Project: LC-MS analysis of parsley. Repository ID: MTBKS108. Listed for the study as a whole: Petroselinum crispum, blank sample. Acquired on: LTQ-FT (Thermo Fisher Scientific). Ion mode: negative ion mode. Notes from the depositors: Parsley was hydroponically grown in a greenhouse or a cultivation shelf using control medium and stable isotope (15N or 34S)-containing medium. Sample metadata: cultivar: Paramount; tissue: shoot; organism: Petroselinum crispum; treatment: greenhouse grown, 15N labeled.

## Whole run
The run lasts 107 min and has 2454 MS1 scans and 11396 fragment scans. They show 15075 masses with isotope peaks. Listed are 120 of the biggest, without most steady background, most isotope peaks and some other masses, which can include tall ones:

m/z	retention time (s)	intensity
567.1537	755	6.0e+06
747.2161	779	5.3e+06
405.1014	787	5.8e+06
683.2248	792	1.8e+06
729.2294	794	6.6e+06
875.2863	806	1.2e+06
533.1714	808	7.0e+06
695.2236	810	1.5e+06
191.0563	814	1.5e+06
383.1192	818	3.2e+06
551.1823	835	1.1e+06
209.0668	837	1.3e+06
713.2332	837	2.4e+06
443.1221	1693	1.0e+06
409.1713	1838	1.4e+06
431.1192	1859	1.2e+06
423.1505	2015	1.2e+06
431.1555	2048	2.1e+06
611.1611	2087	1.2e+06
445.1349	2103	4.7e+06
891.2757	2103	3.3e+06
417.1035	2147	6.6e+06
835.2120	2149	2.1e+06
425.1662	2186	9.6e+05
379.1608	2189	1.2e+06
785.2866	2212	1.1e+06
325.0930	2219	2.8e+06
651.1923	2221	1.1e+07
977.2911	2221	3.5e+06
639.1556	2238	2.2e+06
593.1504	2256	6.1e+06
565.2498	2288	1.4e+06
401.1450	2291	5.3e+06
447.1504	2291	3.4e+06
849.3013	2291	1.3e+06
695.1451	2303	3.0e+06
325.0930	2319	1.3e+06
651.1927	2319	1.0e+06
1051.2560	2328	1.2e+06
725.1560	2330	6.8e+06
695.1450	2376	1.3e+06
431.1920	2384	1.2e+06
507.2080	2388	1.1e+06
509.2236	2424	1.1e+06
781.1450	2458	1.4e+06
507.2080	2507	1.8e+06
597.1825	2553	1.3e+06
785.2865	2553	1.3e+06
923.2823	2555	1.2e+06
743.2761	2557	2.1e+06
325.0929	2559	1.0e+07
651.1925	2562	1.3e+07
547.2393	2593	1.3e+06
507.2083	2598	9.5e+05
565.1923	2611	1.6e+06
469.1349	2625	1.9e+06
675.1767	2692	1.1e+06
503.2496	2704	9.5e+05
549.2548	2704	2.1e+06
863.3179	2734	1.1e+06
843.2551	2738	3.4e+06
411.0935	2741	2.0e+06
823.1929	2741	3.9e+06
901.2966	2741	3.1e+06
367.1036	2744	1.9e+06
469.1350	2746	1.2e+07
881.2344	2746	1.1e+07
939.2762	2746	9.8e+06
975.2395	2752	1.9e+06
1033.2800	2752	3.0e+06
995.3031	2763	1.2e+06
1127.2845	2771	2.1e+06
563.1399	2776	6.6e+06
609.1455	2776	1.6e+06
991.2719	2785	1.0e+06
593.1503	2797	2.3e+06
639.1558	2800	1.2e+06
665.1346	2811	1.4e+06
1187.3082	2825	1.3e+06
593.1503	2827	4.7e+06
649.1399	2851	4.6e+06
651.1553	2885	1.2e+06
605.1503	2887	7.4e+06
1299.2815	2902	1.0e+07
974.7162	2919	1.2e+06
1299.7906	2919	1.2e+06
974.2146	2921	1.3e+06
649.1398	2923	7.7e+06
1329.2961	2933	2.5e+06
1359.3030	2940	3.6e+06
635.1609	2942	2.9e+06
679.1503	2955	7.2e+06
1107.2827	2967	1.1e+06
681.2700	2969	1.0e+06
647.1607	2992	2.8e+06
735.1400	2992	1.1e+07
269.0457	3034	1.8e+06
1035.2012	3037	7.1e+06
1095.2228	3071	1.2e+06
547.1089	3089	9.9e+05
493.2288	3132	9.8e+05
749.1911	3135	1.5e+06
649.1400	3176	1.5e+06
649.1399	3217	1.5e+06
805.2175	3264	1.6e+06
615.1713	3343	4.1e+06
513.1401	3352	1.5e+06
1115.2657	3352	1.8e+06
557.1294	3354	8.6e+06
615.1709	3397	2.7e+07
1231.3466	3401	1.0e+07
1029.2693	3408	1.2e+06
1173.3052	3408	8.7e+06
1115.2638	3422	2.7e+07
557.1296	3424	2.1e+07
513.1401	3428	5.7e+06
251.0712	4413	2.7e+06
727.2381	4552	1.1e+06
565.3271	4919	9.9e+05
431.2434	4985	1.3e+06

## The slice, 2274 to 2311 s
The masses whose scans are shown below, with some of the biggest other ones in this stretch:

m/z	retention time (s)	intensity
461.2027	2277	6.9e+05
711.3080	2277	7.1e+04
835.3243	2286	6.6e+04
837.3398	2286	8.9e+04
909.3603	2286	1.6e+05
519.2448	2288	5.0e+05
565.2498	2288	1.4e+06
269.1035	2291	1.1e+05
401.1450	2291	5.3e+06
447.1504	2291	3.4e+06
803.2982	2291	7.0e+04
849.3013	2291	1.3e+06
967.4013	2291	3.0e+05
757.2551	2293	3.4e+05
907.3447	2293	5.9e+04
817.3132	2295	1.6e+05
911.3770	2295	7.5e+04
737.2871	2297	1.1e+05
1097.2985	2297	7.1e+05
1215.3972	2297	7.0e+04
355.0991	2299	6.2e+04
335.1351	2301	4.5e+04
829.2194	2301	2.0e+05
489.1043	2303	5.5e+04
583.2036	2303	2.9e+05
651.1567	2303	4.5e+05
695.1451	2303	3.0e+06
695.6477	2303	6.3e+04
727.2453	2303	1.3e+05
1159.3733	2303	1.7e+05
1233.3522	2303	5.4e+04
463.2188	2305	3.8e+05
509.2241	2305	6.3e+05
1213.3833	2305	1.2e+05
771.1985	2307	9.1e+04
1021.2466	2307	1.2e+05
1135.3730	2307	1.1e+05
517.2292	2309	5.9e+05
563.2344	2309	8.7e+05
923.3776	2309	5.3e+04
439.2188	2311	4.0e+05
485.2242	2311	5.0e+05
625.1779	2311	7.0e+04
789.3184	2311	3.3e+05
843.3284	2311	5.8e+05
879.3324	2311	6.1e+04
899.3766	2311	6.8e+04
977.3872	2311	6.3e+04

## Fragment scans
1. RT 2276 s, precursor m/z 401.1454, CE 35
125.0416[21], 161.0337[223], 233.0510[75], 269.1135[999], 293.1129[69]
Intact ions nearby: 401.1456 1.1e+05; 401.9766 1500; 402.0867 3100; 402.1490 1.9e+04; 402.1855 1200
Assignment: Ion formula C18H25O10-; adduct and structure open. A better scan would help confirm this. Some main peaks are unassigned, so the spectrum may be mixed.

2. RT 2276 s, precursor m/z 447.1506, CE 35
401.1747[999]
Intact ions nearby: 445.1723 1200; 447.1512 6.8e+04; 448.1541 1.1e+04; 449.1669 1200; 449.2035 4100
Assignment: Elutes with scan 1, and the two masses fit one molecule, C18H26O10, as [M-H]- there and [M+HCOO]- here. The ion is then C19H27O12-.

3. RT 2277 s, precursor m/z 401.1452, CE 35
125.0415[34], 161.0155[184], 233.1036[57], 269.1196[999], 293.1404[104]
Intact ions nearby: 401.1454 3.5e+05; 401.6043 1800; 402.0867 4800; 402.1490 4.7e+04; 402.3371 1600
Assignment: Ion formula C18H25O10-; adduct and structure open. A better scan would help confirm this. (p = 0.94).
Peak assignments: 233.1036 = C10H17O6-; 269.1196 = C17H17O3-; 293.1404 = C16H21O5-

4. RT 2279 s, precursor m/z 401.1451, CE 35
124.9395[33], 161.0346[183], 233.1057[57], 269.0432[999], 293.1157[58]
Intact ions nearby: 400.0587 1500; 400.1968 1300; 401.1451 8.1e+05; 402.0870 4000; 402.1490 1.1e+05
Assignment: Ion formula C18H25O10-; adduct and structure open. A better scan would help confirm this.

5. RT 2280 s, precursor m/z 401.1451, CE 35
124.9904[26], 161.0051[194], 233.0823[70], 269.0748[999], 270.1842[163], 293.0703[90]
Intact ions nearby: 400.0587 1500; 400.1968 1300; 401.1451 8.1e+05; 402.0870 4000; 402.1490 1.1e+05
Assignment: Ion formula C18H25O10-; adduct and structure open. A better scan would help confirm this. Some main peaks are unassigned, so the spectrum may be mixed.

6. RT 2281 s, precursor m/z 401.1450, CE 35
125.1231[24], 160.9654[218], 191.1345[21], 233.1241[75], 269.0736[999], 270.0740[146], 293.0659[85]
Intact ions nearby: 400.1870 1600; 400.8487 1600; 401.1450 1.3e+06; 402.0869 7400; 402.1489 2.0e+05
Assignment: Ion formula C18H25O10-; adduct and structure open. A better scan would help confirm this. Some main peaks are unassigned, so the spectrum may be mixed.

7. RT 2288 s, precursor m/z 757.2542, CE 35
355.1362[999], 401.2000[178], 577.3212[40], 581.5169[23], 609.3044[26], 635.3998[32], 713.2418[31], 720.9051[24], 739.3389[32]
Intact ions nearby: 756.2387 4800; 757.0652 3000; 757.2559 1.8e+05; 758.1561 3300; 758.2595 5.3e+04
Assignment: Tentative composition C34H45O19-. A better scan would help confirm this.

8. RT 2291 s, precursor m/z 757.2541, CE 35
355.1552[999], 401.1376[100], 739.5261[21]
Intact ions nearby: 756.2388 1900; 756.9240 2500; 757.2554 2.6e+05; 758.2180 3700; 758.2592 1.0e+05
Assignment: Tentative composition C34H45O19-. (p = 0.85).
Peak assignments: 355.1552 = C21H23O5-

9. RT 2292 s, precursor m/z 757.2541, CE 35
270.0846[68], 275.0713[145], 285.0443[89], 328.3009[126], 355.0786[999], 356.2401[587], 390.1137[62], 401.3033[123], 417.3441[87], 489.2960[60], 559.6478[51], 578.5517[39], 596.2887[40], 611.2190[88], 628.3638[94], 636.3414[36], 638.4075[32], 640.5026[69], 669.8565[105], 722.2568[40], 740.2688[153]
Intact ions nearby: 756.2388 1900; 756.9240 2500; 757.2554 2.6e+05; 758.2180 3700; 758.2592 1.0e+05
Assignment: Tentative composition C34H45O19-. A better scan would help confirm this.

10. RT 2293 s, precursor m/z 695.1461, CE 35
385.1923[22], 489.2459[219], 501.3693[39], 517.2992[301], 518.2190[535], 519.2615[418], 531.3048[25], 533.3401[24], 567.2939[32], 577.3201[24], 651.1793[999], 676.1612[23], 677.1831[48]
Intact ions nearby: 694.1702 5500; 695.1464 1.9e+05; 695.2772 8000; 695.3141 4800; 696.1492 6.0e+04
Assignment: Tentative composition C30H31O19-. A better scan would help confirm this. Some main peaks are unassigned, so the spectrum may be mixed.

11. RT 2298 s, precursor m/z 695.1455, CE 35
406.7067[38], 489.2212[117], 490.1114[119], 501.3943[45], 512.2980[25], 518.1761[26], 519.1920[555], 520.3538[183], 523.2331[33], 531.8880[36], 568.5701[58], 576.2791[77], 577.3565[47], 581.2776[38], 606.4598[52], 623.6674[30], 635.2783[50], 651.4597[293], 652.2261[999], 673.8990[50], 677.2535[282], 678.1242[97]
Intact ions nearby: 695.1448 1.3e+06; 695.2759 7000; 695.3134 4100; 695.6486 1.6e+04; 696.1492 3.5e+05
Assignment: Tentative composition C30H31O19-. A better scan would help confirm this. Some main peaks are unassigned, so the spectrum may be mixed.

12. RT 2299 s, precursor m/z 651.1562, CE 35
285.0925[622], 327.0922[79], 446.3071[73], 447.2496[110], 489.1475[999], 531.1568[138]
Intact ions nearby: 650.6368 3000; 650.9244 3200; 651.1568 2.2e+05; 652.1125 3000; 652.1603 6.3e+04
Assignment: Tentative composition C29H31O17-. A better scan would help confirm this.

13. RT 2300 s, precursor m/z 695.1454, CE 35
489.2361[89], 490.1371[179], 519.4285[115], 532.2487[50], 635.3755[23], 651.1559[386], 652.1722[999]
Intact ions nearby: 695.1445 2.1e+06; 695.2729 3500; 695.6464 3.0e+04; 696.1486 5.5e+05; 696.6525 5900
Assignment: Tentative composition C30H31O19-. Some main peaks are unassigned, so the spectrum may be mixed.

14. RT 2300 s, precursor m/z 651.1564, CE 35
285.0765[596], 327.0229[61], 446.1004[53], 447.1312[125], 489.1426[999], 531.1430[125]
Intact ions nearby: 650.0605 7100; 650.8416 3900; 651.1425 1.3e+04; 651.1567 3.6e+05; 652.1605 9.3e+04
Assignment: Appears at about the same time as scan 13, whose fragments include this mass, so it may be a piece formed before the scan. From this scan alone: Tentative composition C29H31O17-. (p = 0.70).
Peak assignments: 285.0765 = C16H13O5-; 447.1312 = C22H23O10-; 489.1426 = C24H25O11-

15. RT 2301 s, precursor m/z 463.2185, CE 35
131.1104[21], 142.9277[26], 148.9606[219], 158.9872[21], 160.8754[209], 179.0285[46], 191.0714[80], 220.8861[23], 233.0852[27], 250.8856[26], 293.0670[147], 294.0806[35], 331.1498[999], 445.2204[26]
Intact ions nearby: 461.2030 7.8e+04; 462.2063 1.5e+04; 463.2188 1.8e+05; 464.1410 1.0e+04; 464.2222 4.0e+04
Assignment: Tentative composition C21H35O11-. A better scan would help confirm this. Some main peaks are unassigned, so the spectrum may be mixed.

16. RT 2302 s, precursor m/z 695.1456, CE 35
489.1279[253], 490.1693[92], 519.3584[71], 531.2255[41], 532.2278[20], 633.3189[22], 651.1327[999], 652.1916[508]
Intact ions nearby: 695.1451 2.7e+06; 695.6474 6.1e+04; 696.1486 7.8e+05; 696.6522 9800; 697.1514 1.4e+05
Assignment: Tentative composition C30H31O19-. A better scan would help confirm this. Some main peaks are unassigned, so the spectrum may be mixed.

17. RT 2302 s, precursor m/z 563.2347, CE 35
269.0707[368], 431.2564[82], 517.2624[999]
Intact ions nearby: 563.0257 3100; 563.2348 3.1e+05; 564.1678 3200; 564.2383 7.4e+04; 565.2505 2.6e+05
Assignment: Tentative composition C25H39O14-. A better scan would help confirm this. Some main peaks are unassigned, so the spectrum may be mixed.

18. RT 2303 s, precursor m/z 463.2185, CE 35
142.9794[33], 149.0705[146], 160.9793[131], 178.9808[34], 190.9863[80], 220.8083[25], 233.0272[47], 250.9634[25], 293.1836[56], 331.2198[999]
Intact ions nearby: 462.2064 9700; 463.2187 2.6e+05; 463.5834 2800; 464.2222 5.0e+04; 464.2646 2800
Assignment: Tentative composition C21H35O11-. A better scan would help confirm this. Some main peaks are unassigned, so the spectrum may be mixed.

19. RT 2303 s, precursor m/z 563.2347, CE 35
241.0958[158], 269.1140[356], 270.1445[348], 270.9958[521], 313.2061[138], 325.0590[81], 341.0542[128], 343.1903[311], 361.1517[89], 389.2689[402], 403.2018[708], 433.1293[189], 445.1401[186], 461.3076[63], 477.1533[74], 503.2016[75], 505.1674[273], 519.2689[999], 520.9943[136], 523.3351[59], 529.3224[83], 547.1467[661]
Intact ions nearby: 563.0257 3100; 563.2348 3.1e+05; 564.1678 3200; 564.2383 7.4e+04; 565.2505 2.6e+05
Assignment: Ion formula C25H39O14-; adduct and structure open. A better scan would help confirm this. Some main peaks are unassigned, so the spectrum may be mixed.

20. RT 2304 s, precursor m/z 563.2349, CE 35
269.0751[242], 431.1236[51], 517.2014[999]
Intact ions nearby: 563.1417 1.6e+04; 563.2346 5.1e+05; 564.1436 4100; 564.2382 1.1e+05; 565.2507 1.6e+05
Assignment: Tentative composition C25H39O14-. A better scan would help confirm this. Some main peaks are unassigned, so the spectrum may be mixed.

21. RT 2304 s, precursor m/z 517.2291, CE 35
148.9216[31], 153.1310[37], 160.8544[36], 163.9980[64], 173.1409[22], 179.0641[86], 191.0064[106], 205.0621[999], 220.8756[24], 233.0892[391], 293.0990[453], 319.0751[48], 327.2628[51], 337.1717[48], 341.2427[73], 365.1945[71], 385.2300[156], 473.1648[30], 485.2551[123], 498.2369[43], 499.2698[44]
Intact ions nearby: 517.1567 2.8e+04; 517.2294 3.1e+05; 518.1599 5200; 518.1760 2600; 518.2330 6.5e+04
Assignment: Tentative composition C24H37O12-. Another ion of the same compound would help confirm this. Some main peaks are unassigned, so the spectrum may be mixed.

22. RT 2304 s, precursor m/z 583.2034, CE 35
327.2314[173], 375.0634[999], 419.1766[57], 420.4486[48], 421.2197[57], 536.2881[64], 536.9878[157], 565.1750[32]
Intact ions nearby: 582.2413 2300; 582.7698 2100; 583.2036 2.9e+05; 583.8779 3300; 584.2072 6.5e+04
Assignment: Tentative composition C27H35O14-. A better scan would help confirm this. Some main peaks are unassigned, so the spectrum may be mixed.

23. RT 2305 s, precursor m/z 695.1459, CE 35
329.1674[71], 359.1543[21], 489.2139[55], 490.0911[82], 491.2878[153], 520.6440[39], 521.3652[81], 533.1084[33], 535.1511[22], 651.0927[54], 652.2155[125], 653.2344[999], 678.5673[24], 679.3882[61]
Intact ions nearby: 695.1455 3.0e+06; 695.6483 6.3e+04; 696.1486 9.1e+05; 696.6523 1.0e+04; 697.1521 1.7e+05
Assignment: Tentative composition C30H31O19-. A better scan would help confirm this. Some main peaks are unassigned, so the spectrum may be mixed.

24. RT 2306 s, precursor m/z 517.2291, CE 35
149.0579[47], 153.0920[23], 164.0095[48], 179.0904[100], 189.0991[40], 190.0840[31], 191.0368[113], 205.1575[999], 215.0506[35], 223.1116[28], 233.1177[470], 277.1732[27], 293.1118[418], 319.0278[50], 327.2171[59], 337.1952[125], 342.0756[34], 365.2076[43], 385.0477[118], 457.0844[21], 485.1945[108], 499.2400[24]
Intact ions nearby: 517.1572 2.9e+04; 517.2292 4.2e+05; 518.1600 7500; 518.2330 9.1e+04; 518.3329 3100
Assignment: Tentative composition C24H37O12-. Another ion of the same compound would help confirm this. Some main peaks are unassigned, so the spectrum may be mixed.

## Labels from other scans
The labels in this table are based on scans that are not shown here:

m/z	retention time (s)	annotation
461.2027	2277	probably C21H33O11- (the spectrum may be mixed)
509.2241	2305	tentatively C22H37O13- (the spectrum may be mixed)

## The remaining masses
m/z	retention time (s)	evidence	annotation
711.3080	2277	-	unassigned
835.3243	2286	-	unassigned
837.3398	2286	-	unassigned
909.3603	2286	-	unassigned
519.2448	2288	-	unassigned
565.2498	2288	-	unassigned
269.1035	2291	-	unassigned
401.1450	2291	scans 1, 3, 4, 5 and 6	probably C18H25O10- (the spectrum may be mixed), which with 447.1504 and 803.2982 fits [M-H]- of C18H26O10
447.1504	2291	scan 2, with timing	probably [M+HCOO]- of the molecule that gives 401.1450 (C18H26O10)
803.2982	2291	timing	probably [2M-H]- of the molecule that gives 401.1450 (C18H26O10)
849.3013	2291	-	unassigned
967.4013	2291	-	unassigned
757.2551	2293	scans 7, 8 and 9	tentatively C34H45O19-
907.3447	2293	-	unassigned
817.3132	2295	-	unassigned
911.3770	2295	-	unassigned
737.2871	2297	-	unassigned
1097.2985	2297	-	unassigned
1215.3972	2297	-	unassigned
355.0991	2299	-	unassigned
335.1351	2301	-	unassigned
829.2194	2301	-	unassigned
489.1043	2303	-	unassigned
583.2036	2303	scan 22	tentatively C27H35O14- (the spectrum may be mixed)
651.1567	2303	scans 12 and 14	tentatively C29H31O17-
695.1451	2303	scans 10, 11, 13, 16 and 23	tentatively C30H31O19- (the spectrum may be mixed)
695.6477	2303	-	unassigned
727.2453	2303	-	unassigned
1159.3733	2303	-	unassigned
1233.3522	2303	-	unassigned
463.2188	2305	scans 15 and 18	tentatively C21H35O11- (the spectrum may be mixed)
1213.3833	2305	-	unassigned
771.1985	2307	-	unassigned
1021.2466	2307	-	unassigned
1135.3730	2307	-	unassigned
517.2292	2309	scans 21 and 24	tentatively C24H37O12- (the spectrum may be mixed)
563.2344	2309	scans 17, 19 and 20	tentatively C25H39O14- (the spectrum may be mixed)
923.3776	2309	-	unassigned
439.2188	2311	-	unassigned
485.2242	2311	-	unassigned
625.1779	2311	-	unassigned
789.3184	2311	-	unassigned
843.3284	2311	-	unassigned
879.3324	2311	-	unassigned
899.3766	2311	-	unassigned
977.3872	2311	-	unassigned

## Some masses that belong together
- At 2291 s, 3 masses probably come from one molecule, C18H26O10: 401.1450 [M-H]-, 447.1504 [M+HCOO]- and 803.2982 [2M-H]-.